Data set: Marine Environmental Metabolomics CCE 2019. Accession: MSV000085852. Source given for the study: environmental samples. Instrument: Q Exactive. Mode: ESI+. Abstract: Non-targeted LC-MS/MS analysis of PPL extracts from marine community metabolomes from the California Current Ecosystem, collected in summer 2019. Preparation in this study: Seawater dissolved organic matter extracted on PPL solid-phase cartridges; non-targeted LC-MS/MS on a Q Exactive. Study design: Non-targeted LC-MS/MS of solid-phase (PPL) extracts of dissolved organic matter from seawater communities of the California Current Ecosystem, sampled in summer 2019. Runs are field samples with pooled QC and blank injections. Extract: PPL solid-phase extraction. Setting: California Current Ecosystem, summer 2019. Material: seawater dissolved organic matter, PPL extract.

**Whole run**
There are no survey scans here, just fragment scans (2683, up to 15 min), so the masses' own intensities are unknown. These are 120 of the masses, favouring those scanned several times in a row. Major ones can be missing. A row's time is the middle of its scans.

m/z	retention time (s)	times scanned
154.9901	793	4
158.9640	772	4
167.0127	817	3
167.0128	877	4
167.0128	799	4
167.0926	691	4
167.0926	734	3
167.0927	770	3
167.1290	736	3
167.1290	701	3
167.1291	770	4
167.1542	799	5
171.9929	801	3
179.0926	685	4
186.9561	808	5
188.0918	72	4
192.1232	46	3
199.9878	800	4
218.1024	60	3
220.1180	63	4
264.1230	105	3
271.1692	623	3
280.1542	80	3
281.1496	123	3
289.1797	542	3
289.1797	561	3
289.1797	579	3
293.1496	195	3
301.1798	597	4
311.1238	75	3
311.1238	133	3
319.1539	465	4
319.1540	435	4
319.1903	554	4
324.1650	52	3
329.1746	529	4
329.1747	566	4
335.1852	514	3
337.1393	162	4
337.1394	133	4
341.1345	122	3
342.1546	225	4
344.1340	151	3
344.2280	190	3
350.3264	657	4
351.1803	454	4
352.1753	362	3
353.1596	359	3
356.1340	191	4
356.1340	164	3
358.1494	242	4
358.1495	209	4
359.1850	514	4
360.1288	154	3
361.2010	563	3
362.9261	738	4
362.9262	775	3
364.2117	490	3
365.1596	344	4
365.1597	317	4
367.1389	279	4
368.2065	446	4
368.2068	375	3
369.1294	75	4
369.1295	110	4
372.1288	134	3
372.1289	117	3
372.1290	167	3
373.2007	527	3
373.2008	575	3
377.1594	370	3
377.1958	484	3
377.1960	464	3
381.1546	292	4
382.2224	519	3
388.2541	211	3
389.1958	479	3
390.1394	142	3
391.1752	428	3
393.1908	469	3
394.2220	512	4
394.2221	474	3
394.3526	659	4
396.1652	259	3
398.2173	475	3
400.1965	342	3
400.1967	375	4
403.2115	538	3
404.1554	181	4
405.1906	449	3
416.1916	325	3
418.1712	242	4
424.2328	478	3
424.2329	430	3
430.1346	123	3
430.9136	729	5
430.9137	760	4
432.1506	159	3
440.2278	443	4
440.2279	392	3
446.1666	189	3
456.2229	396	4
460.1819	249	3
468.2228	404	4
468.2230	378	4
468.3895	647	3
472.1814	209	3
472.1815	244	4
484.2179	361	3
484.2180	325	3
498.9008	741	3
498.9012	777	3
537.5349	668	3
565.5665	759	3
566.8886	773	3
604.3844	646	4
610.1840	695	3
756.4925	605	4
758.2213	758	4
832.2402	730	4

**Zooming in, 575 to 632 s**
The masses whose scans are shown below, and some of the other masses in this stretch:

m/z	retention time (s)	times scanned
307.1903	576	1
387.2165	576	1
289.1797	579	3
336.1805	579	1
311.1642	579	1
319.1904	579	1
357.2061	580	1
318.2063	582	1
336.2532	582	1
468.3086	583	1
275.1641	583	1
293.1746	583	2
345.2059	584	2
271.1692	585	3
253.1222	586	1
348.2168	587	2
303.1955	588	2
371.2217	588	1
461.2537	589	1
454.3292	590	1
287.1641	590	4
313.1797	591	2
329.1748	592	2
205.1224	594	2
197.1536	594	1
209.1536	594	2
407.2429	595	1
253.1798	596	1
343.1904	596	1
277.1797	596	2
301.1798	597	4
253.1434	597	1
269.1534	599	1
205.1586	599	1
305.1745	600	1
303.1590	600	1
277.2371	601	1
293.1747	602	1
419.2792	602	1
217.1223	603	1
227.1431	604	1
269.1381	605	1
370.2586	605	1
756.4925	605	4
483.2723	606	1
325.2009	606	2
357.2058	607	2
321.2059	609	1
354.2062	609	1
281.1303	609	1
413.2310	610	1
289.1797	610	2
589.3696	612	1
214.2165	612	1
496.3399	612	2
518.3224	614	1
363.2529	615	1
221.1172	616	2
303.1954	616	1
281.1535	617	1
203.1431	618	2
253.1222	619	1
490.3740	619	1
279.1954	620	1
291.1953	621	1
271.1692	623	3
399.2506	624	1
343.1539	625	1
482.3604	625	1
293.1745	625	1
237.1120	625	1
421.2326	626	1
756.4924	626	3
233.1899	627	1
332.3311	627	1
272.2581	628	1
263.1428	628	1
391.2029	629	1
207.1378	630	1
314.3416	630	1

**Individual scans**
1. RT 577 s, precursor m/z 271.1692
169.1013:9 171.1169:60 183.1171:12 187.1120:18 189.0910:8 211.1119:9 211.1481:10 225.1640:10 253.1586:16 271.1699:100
Ion formula C18H23O2+; adduct and structure open. Confidence 1.00.

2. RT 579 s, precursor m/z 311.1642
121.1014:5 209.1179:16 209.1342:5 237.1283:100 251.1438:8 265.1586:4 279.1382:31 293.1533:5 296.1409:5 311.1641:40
Fragments: 279.1382 C19H19O2+, 251.1438 C18H19O+, 237.1283 C17H17O+, 209.1179 C12H17O3+. Ion formula C20H23O3+; adduct and structure open. Confidence 1.00.

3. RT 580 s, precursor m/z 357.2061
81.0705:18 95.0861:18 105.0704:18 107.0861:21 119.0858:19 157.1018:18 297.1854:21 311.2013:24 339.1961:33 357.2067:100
Peaks explained: 339.1961 C22H27O3+, 311.2013 C21H27O2+, 297.1854 C20H25O2+, 107.0861 C8H11+. Ion formula C22H29O4+; adduct and structure open. Confidence 1.00.

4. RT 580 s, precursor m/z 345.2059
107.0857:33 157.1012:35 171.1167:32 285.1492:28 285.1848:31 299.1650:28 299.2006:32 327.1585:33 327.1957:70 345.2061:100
Assigned product ions: 327.1957 C21H27O3+, 299.2006 C20H27O2+, 171.1167 C13H15+, 107.0857 C8H11+. Ion formula C21H29O4+; adduct and structure open. Confidence 0.99.
Candidates, with the chance of each:
17,21-dihydroxy-5beta-pregnane-3,11,20-trione, CC12CCC(=O)CC1CCC1C2C(=O)CC2(C)C1CCC2(O)C(=O)CO as [M+H-H2O]+: 0.15
CC1OC2C(=O)C3C(CC=C4CC(O)CCC43C)C3C(=O)CC1C23C as [M+H]+: 0.04
none of these: 0.81

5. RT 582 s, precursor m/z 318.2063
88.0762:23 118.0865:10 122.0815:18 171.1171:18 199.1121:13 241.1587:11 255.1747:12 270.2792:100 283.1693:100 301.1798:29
Fragments: 301.1798 C19H25O3+, 283.1693 C19H23O2+, 171.1171 C13H15+. Ion formula C19H28NO3+; adduct and structure open. Confidence 1.00.

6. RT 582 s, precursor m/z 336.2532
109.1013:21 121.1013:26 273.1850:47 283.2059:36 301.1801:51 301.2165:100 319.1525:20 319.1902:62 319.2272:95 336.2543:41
Fragment formulas: 319.2272 C20H31O3+, 301.2165 C20H29O2+, 273.1850 C18H25O2+. C20H34NO3+; most likely C20H30O3 as [M+NH4]+. No structure assigned. Confidence 0.98.

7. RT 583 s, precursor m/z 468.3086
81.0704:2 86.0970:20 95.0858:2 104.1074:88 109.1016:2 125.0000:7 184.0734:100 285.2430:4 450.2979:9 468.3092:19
Assigned product ions: 184.0734 C5H15NO4P+, 104.1074 C5H14NO+, 86.0970 C5H12N+. Lipid: LPC 14:0 (C22H46NO7P, [M+H]+).

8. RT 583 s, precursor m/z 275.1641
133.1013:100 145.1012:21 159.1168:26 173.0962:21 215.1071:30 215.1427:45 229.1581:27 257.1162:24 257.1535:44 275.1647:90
Assigned product ions: 257.1535 C17H21O2+, 215.1071 C14H15O2+, 133.1013 C10H13+. Ion formula C17H23O3+; adduct and structure open. Confidence 1.00.

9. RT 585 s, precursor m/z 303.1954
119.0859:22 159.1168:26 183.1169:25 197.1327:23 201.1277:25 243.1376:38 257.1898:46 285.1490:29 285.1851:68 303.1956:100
Fragments: 285.1851 C19H25O2+, 183.1169 C14H15+, 159.1168 C12H15+. Ion formula C19H27O3+; adduct and structure open. Confidence 0.99.

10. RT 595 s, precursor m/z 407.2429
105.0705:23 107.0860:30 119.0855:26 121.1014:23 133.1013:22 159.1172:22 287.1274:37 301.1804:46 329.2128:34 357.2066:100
C23H35O6+; most likely C23H34O6 as [M+H]+. No structure assigned. Confidence 0.87.

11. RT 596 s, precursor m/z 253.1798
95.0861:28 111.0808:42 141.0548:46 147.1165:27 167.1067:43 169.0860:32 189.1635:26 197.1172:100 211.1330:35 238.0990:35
Precursor loses C3H6 to 211.1330, C4H8 to 197.1172, CH2O2 + H2O to 189.1635. Assigned product ions: 211.1330 C12H19O3+, 197.1172 C11H17O3+, 169.0860 C9H13O3+, 167.1067 C10H15O2+, 141.0548 C7H9O3+, 111.0808 C7H11O+. C15H25O3+; most likely C15H24O3 as [M+H]+. No structure assigned. Confidence 0.87.

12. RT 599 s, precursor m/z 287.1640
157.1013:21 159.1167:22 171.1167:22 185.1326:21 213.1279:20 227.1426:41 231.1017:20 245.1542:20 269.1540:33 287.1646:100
Precursor loses H2O to 269.1540, C2H2O to 245.1542, C4H8 to 231.1017, C2H4O2 to 227.1426. Assigned ions: 269.1540 C18H21O2+, 171.1167 C13H15+, 159.1167 C12H15+. Ion formula C18H23O3+; adduct and structure open. Confidence 1.00.

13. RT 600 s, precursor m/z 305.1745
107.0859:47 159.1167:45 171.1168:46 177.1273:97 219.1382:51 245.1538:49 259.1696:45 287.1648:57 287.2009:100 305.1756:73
Precursor loses H2O to 287.1648, CH2O2 to 259.1696, C2H4O2 to 245.1538, C6H10O4 to 159.1167. Fragment formulas: 287.1648 C18H23O3+, 245.1538 C16H21O2+, 219.1382 C14H19O2+, 177.1273 C12H17O+. Ion formula C18H25O4+; adduct and structure open. Confidence 1.00.

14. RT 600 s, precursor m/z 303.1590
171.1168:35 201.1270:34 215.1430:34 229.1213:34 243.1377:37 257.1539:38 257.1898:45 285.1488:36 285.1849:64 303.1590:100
Precursor loses H2O to 285.1488, CH2O2 to 257.1539, C2H4O2 to 243.1377, C5H8O4 to 171.1168. Fragment formulas: 285.1488 C18H21O3+, 257.1539 C17H21O2+. Ion formula C18H23O4+; adduct and structure open. Confidence 0.98.

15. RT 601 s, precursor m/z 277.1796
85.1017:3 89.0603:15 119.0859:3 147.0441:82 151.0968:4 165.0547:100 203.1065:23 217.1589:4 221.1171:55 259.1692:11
Precursor loses H2O to 259.1692, C4H8 to 221.1171. Fragment formulas: 165.0547 C9H9O3+, 147.0441 C9H7O2+. [M+H]+ of C17H24O3; a weak lead is 3,5-Di-tert-butyl-4-hydroxycinnamic acid, (E)-, CC(C)(C)c1cc(C=CC(=O)O)cc(C(C)(C)C)c1O or something close to it. Confidence 0.50.
Candidates for C17H24O3 [M+H]+, with the chance of each:
3,5-Di-tert-butyl-4-hydroxycinnamic acid, (E)-, CC(C)(C)c1cc(C=CC(=O)O)cc(C(C)(C)C)c1O: 0.17
none of these: 0.83

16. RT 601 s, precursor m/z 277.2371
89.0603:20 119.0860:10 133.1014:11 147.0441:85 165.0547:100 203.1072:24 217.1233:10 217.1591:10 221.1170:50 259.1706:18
Fragments: 133.1014 C10H13+, 119.0860 C9H11+. C15H33O4+; most likely C15H32O4 as [M+H]+. No structure assigned. Much of the strong signal is not assigned to this ion.

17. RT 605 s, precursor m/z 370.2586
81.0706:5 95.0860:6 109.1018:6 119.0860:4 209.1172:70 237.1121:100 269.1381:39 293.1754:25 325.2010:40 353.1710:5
Precursor loses C2H7N to 325.2010. Peaks explained: 325.2010 C18H29O5+, 209.1172 C12H17O3+. Tentative composition C20H36NO5+.

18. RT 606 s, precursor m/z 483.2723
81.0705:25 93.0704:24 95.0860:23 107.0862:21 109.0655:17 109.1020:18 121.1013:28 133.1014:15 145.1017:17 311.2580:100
C22H44O9P+; most likely C22H43O9P as [M+H]+. No structure assigned. Confidence 0.93. Class: Glycerophospholipids.

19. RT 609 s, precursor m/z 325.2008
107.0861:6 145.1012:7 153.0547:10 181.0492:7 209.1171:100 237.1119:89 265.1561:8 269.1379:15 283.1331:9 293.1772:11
Assigned product ions: 209.1171 C12H17O3+, 153.0547 C8H9O3+. C18H29O5+; most likely C18H28O5 as [M+H]+. No structure assigned.

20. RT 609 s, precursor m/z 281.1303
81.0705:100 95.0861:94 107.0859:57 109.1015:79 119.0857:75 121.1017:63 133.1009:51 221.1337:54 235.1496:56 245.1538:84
Precursor loses HCl to 245.1538. Low-mass fragments fit 121.1017 C9H13+, 119.0857 C9H11+, 109.1015 C8H13+, 95.0861 C7H11+, 81.0705 C6H9+. Tentative formulas, best first: C16H22ClO2+, score 0.14. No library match.

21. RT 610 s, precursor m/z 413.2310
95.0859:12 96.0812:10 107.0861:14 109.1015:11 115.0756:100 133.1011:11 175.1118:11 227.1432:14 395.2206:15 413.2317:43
Tentative composition C25H33O5+. This ion alone may not settle the call. Confidence 0.66.

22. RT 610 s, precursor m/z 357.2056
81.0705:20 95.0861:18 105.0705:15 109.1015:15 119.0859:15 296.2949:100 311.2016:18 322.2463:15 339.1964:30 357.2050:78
Precursor loses H2O to 339.1964, CH2O2 to 311.2016. Low-mass fragments fit 119.0859 C9H11+, 109.1015 C8H13+, 105.0705 C8H9+, 95.0861 C7H11+, 81.0705 C6H9+. No confident formula. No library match.

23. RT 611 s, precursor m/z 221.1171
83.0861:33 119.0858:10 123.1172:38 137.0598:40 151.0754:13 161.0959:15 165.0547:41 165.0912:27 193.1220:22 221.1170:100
Precursor loses CO to 193.1220, C4H8 to 165.0547, C2H4O2 to 161.0959. Ion formula C13H17O3+; adduct and structure open. This scan alone may not settle the call. Confidence 0.97.

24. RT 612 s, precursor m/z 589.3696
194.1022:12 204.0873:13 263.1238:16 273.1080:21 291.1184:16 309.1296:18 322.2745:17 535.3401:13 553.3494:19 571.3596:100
Precursor loses 2 H2O to 553.3494, 3 H2O to 535.3401. Tentative formulas, best first: C29H53N2O10+, score 0.89. Top candidate: [M+H]+ of C29H52N2O10. Under C29H53N2O10+: fragment formulas: 571.3596 C29H51N2O9+, 553.3494 C29H49N2O8+, 322.2745 C20H36NO2+, 263.1238 C10H19N2O6+. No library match.

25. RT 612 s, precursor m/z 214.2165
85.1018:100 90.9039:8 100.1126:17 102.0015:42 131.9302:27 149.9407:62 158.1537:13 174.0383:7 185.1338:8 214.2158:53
Precursor loses C4H8 to 158.1537. Assigned product ions: 158.1537 C9H20NO+, 100.1126 C6H14N+, 85.1018 C6H13+. C13H28NO+; most likely C13H27NO as [M+H]+. No structure assigned.

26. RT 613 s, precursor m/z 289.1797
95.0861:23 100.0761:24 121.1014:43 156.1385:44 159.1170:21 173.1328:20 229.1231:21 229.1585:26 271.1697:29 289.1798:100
Precursor loses H2O to 271.1697, C2H4O2 to 229.1585. Fragment formulas: 271.1697 C18H23O2+, 121.1014 C9H13+, 95.0861 C7H11+. Ion formula C18H25O3+; adduct and structure open. Confidence 0.98.

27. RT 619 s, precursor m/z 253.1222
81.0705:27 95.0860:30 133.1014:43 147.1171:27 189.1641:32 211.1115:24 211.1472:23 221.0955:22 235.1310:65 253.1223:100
Precursor loses C2H2O to 211.1115. Assigned product ions: 133.1014 C10H13+, 95.0860 C7H11+. Ion formula C17H17O2+; adduct and structure open.

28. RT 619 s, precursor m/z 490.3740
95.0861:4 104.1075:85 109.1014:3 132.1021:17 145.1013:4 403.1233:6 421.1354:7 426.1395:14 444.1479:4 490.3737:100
Peaks explained: 132.1021 C6H14NO2+, 104.1075 C5H14NO+, 95.0861 C7H11+. [M+H]+ of C26H51NO7; probably LDGCC 16:0, CCCCCCCCCCCCCCCC(=O)OCC(O)COC(OCC[N+](C)(C)C)C(=O)[O-] or a near isomer. Confidence 0.76.

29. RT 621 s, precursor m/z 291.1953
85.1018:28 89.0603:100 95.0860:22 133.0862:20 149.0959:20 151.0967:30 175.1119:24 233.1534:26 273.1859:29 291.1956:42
Precursor loses H2O to 273.1859. Peaks explained: 273.1859 C18H25O2+, 175.1119 C12H15O+, 149.0959 C10H13O+, 95.0860 C7H11+, 85.1018 C6H13+. C18H27O3+; most likely C18H26O3 as [M+H]+. No structure assigned. Confidence 0.89.

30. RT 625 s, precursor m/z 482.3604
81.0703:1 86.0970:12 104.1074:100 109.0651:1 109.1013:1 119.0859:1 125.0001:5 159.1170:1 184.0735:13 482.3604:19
Assigned product ions: 184.0735 C5H15NO4P+, 104.1074 C5H14NO+. Likely the lipid LPC O-16:0 (C24H52NO6P, [M+H]+). Confidence 0.84.

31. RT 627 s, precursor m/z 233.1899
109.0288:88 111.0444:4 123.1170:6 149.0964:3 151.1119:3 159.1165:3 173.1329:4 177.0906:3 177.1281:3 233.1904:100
Assigned ions: 173.1329 C13H17+, 123.1170 C9H15+. Ion formula C16H25O+; adduct and structure open.

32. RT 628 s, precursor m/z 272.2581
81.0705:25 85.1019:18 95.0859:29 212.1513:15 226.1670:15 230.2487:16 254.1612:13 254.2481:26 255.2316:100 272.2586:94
Precursor loses NH3 to 255.2316, H2O to 254.2481, C2H2O to 230.2487. [M+H]+ of C16H33NO2; a weak lead is Myristoyl Ethanolamide, CCCCCCCCCCCCCC(=O)NCCO or something close to it. Confidence 0.62. Class: Organonitrogen compounds.

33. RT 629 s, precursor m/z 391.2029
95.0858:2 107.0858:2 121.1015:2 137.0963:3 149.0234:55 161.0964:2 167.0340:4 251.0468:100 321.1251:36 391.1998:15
C22H32O4P+; most likely C22H31O4P as [M+H]+. No structure assigned. Confidence 0.97. Class: Organic phosphoric acids and derivatives.
Candidates for C22H31O4P [M+H]+, with the chance of each:
bis[4-(2-methylbutan-2-yl)phenyl] hydrogen phosphate, CCC(C)(C)c1ccc(OP(=O)(O)Oc2ccc(C(C)(C)CC)cc2)cc1: 0.11
none of these: 0.89

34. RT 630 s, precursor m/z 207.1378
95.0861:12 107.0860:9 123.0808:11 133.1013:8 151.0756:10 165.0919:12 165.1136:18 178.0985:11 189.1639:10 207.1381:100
Precursor loses C3H6 to 165.0919, C4H8 to 151.0756. Ion formula C13H19O2+; adduct and structure open. Confidence 1.00.

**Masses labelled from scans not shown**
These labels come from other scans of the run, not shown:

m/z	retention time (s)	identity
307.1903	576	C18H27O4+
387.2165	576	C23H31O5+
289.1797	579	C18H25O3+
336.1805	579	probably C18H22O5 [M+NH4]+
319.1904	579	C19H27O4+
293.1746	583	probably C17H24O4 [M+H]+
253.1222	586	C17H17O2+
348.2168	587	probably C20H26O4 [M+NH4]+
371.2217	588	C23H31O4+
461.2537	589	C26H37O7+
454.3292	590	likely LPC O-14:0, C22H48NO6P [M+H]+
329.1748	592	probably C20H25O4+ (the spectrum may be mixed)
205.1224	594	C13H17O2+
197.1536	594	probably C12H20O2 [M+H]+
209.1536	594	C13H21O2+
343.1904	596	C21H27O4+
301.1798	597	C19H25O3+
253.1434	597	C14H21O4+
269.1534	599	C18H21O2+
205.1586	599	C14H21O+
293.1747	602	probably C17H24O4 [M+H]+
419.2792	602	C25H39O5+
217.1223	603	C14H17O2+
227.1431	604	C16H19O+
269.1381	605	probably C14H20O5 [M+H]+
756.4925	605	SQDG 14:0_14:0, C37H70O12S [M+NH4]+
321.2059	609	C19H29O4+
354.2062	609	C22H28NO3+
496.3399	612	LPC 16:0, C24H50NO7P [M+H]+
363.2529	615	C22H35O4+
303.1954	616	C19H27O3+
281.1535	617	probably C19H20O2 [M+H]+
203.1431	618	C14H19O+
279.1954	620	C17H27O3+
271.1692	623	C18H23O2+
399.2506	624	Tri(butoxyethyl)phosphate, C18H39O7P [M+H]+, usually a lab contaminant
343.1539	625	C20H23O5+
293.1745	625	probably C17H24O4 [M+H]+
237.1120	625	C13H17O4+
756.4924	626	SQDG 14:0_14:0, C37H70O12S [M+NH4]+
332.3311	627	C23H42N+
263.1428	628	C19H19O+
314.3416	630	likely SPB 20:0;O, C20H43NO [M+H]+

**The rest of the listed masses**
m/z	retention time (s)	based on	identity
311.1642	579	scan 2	C20H23O3+
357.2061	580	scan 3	C22H29O4+
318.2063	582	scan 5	C19H28NO3+
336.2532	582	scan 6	probably C20H30O3 [M+NH4]+
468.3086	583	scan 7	LPC 14:0, C22H46NO7P [M+H]+
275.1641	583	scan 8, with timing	probably [M+H-H2O]+ of the molecule that gives 293.1746 (C17H24O4)
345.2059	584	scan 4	C21H29O4+
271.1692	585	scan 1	C18H23O2+
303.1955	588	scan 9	C19H27O3+
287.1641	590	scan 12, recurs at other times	C18H23O3+ (perhaps background, or a peak's tail)
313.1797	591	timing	probably [M+H-H2O]+ of the molecule that gives 348.2168 (C20H26O4)
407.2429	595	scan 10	probably C23H34O6 [M+H]+
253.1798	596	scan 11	probably C15H24O3 [M+H]+
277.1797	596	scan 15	tentatively 3,5-Di-tert-butyl-4-hydroxycinnamic acid, (E)- or an isomer, C17H24O3 [M+H]+, usually a lab contaminant
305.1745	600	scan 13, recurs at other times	C18H25O4+ (perhaps background, or a peak's tail)
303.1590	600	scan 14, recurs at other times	C18H23O4+ (perhaps background, or a peak's tail)
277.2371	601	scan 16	probably C15H32O4 [M+H]+ (the spectrum may be mixed)
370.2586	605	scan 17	tentatively C20H36NO5+
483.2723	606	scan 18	probably C22H43O9P [M+H]+
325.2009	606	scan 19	probably C18H28O5 [M+H]+
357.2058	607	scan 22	unlabelled
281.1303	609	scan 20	unlabelled
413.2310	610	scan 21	tentatively C25H33O5+
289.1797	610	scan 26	C18H25O3+
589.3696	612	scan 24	unlabelled
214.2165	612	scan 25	probably C13H27NO [M+H]+
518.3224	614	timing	probably [M+Na]+ of the molecule that gives 496.3399 (LPC 16:0)
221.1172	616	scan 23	probably C13H17O3+
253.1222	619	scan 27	probably C17H17O2+
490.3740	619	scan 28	likely LDGCC 16:0 or an isomer, C26H51NO7 [M+H]+
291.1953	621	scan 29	probably C18H26O3 [M+H]+
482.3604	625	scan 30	likely LPC O-16:0, C24H52NO6P [M+H]+
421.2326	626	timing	probably [M+Na]+ of the molecule that gives 399.2506 (Tri(butoxyethyl)phosphate), usually a lab contaminant
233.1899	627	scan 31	probably C16H25O+
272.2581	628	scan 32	tentatively Myristoyl Ethanolamide or an isomer, C16H33NO2 [M+H]+
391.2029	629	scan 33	probably C22H31O4P [M+H]+
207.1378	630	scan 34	C13H19O2+

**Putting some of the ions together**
- At 583 s, 2 masses probably come from one molecule, C17H24O4: 293.1746 [M+H]+ and 275.1641 [M+H-H2O]+.
- At 587 s, 2 masses probably come from one molecule, C20H26O4: 348.2168 [M+NH4]+ and 313.1797 [M+H-H2O]+.
- At 612 s, 2 masses probably come from one molecule, LPC 16:0 (C24H50NO7P): 496.3399 [M+H]+ and 518.3224 [M+Na]+.
- At 624 s, 2 masses probably come from one molecule, Tri(butoxyethyl)phosphate (C18H39O7P), usually a lab contaminant: 399.2506 [M+H]+ and 421.2326 [M+Na]+.